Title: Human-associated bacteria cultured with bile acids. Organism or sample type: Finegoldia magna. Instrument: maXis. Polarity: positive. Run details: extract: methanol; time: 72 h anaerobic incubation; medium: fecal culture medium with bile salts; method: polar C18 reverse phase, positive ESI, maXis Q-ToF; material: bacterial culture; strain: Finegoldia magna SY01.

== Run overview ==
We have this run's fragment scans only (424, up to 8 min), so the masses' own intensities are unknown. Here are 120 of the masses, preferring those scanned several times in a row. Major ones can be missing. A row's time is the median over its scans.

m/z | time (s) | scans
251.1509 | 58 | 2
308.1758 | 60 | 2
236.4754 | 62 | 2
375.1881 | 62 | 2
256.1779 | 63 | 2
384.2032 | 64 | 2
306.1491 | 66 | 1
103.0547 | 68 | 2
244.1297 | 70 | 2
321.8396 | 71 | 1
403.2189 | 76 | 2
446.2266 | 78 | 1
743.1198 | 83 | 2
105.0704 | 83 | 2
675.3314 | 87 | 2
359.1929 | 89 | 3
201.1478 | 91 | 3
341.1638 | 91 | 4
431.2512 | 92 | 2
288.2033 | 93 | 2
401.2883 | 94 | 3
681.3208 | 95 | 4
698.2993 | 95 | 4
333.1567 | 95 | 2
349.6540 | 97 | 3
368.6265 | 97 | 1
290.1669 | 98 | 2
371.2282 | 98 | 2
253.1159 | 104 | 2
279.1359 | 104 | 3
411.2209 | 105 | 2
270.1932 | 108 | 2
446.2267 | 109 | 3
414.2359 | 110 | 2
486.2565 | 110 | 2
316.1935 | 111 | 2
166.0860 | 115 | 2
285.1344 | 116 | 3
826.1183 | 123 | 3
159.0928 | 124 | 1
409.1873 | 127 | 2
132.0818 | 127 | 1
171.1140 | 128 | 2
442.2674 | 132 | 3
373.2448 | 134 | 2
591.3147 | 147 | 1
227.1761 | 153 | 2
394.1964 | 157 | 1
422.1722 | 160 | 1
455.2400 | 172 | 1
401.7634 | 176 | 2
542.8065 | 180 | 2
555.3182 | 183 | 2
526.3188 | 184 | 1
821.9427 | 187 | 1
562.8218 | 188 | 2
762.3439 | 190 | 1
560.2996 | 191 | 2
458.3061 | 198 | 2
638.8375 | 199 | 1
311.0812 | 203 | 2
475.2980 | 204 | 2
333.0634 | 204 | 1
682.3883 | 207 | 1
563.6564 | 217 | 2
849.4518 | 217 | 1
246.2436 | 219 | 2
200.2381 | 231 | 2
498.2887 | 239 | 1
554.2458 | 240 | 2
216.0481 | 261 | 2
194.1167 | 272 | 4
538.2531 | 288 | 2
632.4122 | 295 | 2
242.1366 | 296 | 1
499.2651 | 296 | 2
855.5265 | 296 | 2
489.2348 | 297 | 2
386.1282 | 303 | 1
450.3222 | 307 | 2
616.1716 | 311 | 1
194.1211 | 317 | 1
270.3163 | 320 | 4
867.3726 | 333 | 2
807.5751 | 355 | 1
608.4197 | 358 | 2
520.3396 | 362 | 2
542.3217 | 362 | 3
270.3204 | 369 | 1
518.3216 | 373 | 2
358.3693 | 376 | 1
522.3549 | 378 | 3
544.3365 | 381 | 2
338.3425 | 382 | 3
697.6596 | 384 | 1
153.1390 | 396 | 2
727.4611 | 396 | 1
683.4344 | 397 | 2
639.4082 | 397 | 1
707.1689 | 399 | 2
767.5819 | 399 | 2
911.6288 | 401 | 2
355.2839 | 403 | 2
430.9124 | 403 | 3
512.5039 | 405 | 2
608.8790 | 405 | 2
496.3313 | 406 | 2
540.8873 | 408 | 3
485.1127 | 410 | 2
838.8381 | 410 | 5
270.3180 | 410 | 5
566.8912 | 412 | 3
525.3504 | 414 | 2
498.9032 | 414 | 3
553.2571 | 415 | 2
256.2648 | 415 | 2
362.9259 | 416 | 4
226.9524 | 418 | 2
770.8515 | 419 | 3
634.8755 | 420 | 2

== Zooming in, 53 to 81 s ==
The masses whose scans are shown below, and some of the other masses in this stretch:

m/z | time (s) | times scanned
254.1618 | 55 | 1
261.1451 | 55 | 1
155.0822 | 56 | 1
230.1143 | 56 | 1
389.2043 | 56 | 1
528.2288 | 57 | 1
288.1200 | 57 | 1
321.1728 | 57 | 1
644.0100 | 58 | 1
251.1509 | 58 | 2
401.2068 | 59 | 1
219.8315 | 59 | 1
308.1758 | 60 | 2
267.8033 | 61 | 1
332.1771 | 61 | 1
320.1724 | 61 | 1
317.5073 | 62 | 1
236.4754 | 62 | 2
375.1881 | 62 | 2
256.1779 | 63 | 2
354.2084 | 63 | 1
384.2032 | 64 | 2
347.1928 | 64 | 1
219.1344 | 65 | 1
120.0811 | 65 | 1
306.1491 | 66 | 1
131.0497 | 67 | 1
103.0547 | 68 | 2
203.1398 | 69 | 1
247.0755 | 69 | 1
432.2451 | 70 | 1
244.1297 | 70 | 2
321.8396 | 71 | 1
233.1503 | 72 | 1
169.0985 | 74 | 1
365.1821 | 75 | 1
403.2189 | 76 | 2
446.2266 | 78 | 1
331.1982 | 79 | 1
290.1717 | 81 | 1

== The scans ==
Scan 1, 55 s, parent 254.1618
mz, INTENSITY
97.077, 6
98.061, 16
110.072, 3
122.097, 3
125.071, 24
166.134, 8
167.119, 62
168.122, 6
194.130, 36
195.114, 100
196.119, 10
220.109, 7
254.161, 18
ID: Tentatively Verpacamide A, NC(N)=NCCCC1NC(=O)C2CCCN2C1=O or a related isomer (C11H19N5O2, [M+H]+). Likely class: Carboxylic acids and derivatives.
Assigned peaks:
- m/z 254.161 precursor
- m/z 195.114 C10H15N2O2+ (loss of CH5N3)
- m/z 167.119 C9H15N2O+ (loss of C2H5N3O)
- m/z 166.134 C9H16N3+ (loss of C2H4N2O2)
- m/z 125.071 C6H9N2O+
- m/z 98.061 C5H8NO+

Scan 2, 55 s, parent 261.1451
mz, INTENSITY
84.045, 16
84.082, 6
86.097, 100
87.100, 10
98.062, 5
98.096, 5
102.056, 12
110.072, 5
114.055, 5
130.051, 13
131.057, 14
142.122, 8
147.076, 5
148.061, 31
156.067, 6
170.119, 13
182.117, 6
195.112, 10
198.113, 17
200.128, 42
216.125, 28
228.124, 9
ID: Ion C11H21N2O5+, likely [M+H]+ of C11H20N2O5; structure open. Likely class: Carboxylic acids and derivatives.
Assigned peaks:
- m/z 200.128 C10H18NO3+ (loss of CH3NO2)
- m/z 198.113 C10H16NO3+ (loss of CH5NO2)
- m/z 195.112 C10H15N2O2+
- m/z 182.117 C10H16NO2+ (loss of CH5NO3)
- m/z 148.061 C5H10NO4+
- m/z 147.076 C5H11N2O3+
- m/z 142.122 C8H16NO+
- m/z 114.055 C5H8NO2+
- m/z 102.056 C4H8NO2+
- m/z 98.096 C6H12N+
- m/z 86.097 C5H12N+
- m/z 84.045 C4H6NO+

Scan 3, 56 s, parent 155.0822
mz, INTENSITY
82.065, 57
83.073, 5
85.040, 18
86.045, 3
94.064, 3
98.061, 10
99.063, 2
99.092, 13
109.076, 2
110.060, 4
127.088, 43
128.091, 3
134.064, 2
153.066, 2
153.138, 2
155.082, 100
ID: [M+H]+ of C7H10N2O2; probably Cyclo-prolylglycine, O=C1NCC(=O)N2CCCC12 or a near isomer. Likely class: Carboxylic acids and derivatives.
Assigned peaks:
- m/z 155.082 precursor
- m/z 110.060 C6H8NO+ (loss of CH3NO)
- m/z 99.092 C5H11N2+ (loss of C2O2)
- m/z 98.061 C5H8NO+ (loss of C2H3NO)
- m/z 85.040 C3H5N2O+ (loss of C4H6O)
- m/z 82.065 C5H8N+ (loss of C2H3NO2)

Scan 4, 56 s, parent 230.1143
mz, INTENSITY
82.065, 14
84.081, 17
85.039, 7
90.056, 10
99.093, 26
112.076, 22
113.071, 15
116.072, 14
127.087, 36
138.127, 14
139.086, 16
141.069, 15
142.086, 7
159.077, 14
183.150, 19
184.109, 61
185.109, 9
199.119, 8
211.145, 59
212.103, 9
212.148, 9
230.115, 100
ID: Ion C9H16N3O4+, likely [M+H]+ of C9H15N3O4; structure open.
Structure candidates for C9H15N3O4 [M+H]+, most likely first:
- C=C(NC(=O)C(C)N)C(=O)NC(C)C(=O)O (in silico) 0.10
- other 0.90
Assigned peaks:
- m/z 230.115 precursor
- m/z 212.103 C9H14N3O3+ (loss of H2O)
- m/z 184.109 C8H14N3O2+ (loss of CH2O2)
- m/z 159.077 C6H11N2O3+ (loss of C3H5NO)
- m/z 142.086 C7H12NO2+ (loss of C2H4N2O2)
- m/z 139.086 C7H11N2O+ (loss of C2H5NO3)
- m/z 127.087 C6H11N2O+
- m/z 113.071 C5H9N2O+
- m/z 112.076 C6H10NO+
- m/z 85.039 C3H5N2O+
- m/z 84.081 C5H10N+
- m/z 82.065 C5H8N+

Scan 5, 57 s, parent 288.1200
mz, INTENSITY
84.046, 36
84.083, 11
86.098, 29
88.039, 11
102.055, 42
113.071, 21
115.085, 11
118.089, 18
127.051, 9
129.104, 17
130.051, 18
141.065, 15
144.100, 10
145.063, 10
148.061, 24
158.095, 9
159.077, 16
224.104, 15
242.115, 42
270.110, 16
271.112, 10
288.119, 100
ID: The ion is C11H18N3O6+. This scan alone may not settle the call.

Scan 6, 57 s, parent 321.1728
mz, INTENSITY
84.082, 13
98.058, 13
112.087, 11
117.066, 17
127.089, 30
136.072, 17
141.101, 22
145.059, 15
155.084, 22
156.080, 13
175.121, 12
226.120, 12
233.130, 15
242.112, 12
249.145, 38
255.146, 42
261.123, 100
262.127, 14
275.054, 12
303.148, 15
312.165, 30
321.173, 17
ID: Fragments with one fitting formula: 156.080 C11H10N+, 112.087 C5H10N3+. No formula scored well. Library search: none.

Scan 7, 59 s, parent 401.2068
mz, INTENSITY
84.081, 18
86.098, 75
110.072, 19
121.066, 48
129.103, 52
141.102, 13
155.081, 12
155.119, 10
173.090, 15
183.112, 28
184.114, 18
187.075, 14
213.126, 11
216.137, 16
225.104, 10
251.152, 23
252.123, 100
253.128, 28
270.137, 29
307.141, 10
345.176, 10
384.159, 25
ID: Fragments with one fitting formula: 129.103 C6H13N2O+, 84.081 C5H10N+. Commonly read as 84.081 (lysine or pipecolate immonium), though other structures fit. No formula scored well. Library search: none.

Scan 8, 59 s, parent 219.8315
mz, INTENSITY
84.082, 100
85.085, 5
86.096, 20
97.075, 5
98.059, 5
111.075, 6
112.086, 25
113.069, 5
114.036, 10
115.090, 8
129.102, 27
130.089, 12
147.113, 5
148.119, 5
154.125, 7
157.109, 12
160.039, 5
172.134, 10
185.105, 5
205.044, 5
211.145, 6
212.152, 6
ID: No formula scored well. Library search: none.

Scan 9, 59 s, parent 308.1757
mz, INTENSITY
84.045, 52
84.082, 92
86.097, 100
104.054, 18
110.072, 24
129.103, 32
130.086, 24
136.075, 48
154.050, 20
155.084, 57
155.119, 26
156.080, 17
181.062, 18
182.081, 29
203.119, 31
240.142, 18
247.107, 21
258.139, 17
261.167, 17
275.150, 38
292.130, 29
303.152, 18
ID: Fragments with one fitting formula: 156.080 C11H10N+, 130.086 C6H12NO2+, 84.082 C5H10N+, 84.045 C4H6NO+. Commonly read as 84.082 (lysine or pipecolate immonium), 84.045 (glutamate or glutamine fragment), though other structures fit. No formula scored well. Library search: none.

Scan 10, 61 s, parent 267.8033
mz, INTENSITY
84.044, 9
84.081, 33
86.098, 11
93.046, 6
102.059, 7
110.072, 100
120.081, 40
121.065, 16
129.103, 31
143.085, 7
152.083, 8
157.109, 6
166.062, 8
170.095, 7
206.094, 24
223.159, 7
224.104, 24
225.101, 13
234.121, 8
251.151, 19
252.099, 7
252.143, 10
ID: No formula scored well. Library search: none.

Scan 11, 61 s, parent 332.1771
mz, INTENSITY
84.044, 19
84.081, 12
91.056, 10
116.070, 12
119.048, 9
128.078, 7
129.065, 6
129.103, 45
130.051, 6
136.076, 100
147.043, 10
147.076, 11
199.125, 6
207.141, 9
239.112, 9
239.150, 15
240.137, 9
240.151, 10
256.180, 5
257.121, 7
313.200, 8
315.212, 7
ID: Fragments with one fitting formula: 147.076 C5H11N2O3+, 129.065 C5H9N2O2+, 116.070 C5H10NO2+, 84.081 C5H10N+, 84.044 C4H6NO+. Commonly read as 84.044 (glutamate or glutamine fragment), though other structures fit. No formula scored well. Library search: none.

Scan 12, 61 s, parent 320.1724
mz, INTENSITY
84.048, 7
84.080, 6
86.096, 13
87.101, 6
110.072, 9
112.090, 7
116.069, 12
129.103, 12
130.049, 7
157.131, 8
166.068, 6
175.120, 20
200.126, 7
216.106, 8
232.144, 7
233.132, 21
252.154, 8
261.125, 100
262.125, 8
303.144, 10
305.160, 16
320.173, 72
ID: Tentative composition C15H22N5O3+. This scan alone may not settle the call.

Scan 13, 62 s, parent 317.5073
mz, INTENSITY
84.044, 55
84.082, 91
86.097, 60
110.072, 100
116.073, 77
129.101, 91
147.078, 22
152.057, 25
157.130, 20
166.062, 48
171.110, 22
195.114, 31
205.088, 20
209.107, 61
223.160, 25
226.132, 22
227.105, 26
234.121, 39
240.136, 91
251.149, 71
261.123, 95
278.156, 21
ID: Fragments with one fitting formula: 86.097 C5H12N+, 84.044 C4H6NO+. Commonly read as 86.097 (leucine or isoleucine immonium), 84.044 (glutamate or glutamine fragment), though other structures fit. No formula scored well. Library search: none.

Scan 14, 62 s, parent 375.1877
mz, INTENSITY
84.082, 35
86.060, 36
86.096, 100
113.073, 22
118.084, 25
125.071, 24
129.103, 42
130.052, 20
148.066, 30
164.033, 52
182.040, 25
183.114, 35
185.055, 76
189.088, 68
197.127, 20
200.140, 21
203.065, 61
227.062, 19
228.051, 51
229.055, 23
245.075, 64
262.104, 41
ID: Tentative composition C15H27N4O7+.
Assigned peaks:
- m/z 228.051 C9H10NO6+
- m/z 227.062 C4H11N4O7+
- m/z 200.140 C9H18N3O2+
- m/z 189.088 C7H13N2O4+
- m/z 185.055 C7H9N2O4+
- m/z 183.114 C9H15N2O2+
- m/z 182.040 C3H8N3O6+
- m/z 164.033 C8H6NO3+
- m/z 130.052 C8H6N2+•
- m/z 129.103 C6H13N2O+
- m/z 125.071 C6H9N2O+
- m/z 86.096 C5H12N+
- m/z 86.060 C4H8NO+

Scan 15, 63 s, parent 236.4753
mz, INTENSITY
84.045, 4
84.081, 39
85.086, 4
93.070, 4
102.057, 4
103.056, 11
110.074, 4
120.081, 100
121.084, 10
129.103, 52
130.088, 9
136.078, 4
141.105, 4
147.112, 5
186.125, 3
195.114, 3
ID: No formula scored well. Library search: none.

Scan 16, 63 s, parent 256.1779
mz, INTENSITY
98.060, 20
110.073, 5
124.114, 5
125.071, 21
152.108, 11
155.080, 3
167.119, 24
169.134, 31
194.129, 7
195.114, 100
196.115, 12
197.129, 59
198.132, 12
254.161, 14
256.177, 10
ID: Tentative composition C11H22N5O2+.
Structure candidates for C11H21N5O2 [M+H]+, most likely first:
- CC(C)C1NC(=O)C(CCCNC(=N)N)NC1=O (in silico) 0.16
- other 0.84
Assigned peaks:
- m/z 256.177 precursor
- m/z 197.129 C10H17N2O2+ (loss of CH5N3)
- m/z 195.114 C10H15N2O2+ (loss of CH7N3)
- m/z 194.129 C10H16N3O+ (loss of CH6N2O)
- m/z 169.134 C9H17N2O+ (loss of C2H5N3O)
- m/z 152.108 C9H14NO+
- m/z 125.071 C6H9N2O+
- m/z 98.060 C5H8NO+

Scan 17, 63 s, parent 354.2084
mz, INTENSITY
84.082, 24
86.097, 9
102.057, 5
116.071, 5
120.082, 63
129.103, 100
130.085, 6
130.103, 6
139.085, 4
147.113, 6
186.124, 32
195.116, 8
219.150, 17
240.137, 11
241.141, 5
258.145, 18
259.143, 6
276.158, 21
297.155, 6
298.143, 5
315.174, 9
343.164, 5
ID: Fragments with one fitting formula: 147.113 C6H15N2O2+, 120.082 C8H10N+, 116.071 C5H10NO2+, 84.082 C5H10N+. Commonly read as 120.082 (phenylalanine immonium), 84.082 (lysine or pipecolate immonium), though other structures fit. No formula scored well. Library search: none.

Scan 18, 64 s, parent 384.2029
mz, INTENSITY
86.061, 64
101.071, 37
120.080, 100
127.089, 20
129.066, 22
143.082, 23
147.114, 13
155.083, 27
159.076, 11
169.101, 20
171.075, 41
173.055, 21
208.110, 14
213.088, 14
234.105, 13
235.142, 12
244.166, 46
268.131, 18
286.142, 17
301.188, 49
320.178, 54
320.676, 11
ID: Fragments with one fitting formula: 173.055 C6H9N2O4+, 169.101 C13H13+, 159.076 C6H11N2O3+, 143.082 C6H11N2O2+, 129.066 C5H9N2O2+, 120.080 C8H10N+, 101.071 C4H9N2O+, 86.061 C4H8NO+. Commonly read as 120.080 (phenylalanine immonium), though other structures fit. No formula scored well. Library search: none.

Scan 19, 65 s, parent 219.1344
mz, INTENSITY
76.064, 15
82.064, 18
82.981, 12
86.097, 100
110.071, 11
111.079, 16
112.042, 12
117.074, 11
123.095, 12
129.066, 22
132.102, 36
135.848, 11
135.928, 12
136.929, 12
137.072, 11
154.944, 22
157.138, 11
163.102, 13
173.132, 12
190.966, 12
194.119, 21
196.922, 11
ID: Tentative composition C9H19N2O4+.

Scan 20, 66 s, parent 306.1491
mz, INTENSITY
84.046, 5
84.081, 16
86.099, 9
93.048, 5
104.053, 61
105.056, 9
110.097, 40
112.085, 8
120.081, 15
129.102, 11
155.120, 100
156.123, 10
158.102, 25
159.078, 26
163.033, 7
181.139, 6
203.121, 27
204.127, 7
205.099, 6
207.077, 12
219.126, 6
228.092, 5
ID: Fragments with one fitting formula: 129.102 C6H13N2O+, 120.081 C8H10N+, 110.097 C7H12N+, 84.081 C5H10N+. Commonly read as 84.081 (lysine or pipecolate immonium), though other structures fit. No formula scored well. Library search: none.

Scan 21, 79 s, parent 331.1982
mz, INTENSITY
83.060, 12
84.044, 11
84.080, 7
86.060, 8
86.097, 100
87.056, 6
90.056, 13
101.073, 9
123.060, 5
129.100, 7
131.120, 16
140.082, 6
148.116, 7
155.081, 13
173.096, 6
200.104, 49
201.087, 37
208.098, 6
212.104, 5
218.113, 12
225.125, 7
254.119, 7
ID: Ion C14H27N4O5+, likely [M+H]+ of C14H26N4O5; structure open.
Structure candidates for C14H26N4O5 [M+H]+, most likely first:
- Leu-Gln-Ala, CC(C)CC(N)C(=O)NC(CCC(N)=O)C(=O)NC(C)C(=O)O 0.06
- Ile-Gln-Ala, CCC(C)C(N)C(=O)NC(CCC(N)=O)C(=O)NC(C)C(=O)O 0.05
- other 0.89
Assigned peaks:
- m/z 225.125 C11H17N2O3+
- m/z 218.113 C8H16N3O4+
- m/z 212.104 C9H14N3O3+
- m/z 208.098 C11H14NO3+
- m/z 201.087 C8H13N2O4+
- m/z 200.104 C8H14N3O3+
- m/z 173.096 C12H13O+
- m/z 155.081 C7H11N2O2+
- m/z 140.082 C6H10N3O+
- m/z 90.056 C3H8NO2+
- m/z 87.056 C3H7N2O+
- m/z 86.097 C5H12N+
- m/z 86.060 C4H8NO+
- m/z 84.044 C4H6NO+
- m/z 83.060 C4H7N2+

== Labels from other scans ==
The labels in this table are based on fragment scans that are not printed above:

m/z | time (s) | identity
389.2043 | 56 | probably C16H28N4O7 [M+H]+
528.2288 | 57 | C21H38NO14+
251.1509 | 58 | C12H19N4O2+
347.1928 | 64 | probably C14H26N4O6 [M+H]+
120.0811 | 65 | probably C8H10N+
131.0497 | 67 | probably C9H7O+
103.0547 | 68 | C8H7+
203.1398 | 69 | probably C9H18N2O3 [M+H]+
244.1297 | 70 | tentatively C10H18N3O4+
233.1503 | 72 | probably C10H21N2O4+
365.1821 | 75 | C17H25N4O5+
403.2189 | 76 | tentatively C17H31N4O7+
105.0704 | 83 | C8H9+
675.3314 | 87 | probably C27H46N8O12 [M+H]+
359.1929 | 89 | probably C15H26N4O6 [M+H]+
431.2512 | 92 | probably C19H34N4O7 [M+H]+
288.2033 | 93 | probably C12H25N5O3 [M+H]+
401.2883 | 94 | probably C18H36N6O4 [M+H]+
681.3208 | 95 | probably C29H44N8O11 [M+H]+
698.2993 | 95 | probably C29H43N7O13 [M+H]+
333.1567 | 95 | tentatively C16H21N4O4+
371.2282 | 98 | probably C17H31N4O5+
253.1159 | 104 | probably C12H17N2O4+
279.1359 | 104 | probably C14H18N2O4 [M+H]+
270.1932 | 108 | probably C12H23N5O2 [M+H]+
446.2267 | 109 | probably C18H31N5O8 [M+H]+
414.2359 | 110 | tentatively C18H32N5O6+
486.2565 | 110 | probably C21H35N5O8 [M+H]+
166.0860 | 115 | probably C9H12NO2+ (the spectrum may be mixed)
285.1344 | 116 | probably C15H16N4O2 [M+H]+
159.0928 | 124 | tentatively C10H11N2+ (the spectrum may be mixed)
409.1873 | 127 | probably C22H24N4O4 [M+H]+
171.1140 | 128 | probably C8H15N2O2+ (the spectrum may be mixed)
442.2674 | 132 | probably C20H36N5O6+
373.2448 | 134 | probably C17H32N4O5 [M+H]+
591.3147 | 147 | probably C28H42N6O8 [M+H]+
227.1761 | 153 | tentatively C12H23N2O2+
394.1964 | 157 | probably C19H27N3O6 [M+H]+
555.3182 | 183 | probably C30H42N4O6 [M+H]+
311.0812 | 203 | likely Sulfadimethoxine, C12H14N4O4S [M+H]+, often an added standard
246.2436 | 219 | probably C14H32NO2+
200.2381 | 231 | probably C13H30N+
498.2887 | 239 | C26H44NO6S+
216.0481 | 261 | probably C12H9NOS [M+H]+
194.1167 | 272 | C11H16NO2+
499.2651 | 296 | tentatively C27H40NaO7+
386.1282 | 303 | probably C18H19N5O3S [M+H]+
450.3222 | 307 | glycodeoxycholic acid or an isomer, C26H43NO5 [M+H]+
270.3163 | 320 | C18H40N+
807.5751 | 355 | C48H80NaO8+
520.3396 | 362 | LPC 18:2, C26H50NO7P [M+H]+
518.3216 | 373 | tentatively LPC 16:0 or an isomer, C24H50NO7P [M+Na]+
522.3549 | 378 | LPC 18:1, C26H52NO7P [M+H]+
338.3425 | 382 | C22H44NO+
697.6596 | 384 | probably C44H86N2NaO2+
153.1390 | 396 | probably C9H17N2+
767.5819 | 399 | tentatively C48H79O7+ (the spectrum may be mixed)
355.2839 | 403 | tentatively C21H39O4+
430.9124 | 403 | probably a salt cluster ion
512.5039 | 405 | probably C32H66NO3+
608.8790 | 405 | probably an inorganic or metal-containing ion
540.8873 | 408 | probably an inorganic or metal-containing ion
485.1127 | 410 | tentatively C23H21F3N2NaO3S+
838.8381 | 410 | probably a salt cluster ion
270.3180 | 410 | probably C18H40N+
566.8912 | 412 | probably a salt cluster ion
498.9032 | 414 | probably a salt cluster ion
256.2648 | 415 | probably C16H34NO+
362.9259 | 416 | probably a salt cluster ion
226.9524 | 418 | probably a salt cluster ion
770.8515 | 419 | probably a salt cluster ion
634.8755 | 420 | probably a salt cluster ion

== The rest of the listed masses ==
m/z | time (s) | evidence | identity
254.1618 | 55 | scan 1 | tentatively Verpacamide A or an isomer, C11H19N5O2 [M+H]+
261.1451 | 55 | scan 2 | probably C11H20N2O5 [M+H]+
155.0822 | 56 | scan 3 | likely Cyclo-prolylglycine or an isomer, C7H10N2O2 [M+H]+
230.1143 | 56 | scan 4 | probably C9H15N3O4 [M+H]+
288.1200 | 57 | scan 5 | probably C11H18N3O6+
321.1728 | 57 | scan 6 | unlabelled
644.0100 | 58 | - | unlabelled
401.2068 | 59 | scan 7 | unlabelled
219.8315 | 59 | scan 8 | unlabelled
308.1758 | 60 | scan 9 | unlabelled
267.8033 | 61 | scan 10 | unlabelled
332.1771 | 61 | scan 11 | unlabelled
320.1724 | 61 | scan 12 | tentatively C15H22N5O3+
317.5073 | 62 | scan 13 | unlabelled
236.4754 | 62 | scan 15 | unlabelled
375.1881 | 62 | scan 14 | tentatively C15H27N4O7+
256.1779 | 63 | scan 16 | tentatively C11H22N5O2+
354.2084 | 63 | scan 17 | unlabelled
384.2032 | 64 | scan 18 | unlabelled
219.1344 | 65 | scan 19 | tentatively C9H19N2O4+
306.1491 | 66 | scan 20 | unlabelled
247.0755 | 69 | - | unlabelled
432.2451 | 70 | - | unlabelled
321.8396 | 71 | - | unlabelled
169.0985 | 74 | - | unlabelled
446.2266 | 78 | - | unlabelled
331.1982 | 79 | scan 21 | probably C14H26N4O5 [M+H]+
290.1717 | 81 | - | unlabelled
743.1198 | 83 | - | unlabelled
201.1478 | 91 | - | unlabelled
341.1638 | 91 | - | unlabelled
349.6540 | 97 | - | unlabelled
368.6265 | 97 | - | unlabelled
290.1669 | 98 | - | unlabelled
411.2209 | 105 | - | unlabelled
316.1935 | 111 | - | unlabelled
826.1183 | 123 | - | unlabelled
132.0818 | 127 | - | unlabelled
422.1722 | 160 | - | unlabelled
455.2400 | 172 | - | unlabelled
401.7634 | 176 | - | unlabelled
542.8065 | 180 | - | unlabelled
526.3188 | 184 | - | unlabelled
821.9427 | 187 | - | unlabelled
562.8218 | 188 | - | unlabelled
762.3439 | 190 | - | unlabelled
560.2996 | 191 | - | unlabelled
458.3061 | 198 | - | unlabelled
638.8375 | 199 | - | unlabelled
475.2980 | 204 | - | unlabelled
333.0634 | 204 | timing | probably [M+Na]+ of the molecule that gives 311.0812 (likely Sulfadimethoxine), often an added standard
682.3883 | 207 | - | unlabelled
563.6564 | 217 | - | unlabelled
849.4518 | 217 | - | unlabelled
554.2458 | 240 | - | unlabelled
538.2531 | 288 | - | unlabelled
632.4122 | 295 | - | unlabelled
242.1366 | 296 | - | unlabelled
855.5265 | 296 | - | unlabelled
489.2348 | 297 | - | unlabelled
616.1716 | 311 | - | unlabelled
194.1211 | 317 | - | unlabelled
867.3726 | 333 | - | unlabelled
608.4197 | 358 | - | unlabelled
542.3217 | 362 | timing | probably [M+Na]+ of the molecule that gives 520.3396 (LPC 18:2)
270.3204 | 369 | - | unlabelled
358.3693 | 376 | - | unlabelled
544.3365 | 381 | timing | probably [M+Na]+ of the molecule that gives 522.3549 (LPC 18:1)
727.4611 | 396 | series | probably a PEG-type polymer or detergent, in a series 44.026 Da apart in neutral mass
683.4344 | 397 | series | probably a PEG-type polymer or detergent, in a series 44.026 Da apart in neutral mass
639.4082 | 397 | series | probably a PEG-type polymer or detergent, in a series 44.026 Da apart in neutral mass
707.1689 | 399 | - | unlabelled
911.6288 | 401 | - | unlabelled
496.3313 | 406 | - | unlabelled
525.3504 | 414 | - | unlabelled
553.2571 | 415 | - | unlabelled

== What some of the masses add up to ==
- At 203 s, 2 masses probably come from one molecule, likely Sulfadimethoxine (C12H14N4O4S), often an added standard: 311.0812 [M+H]+ and 333.0634 [M+Na]+.
- At 362 s, 2 masses probably come from one molecule, LPC 18:2 (C26H50NO7P): 520.3396 [M+H]+ and 542.3217 [M+Na]+.
- At 378 s, 2 masses probably come from one molecule, LPC 18:1 (C26H52NO7P): 522.3549 [M+H]+ and 544.3365 [M+Na]+.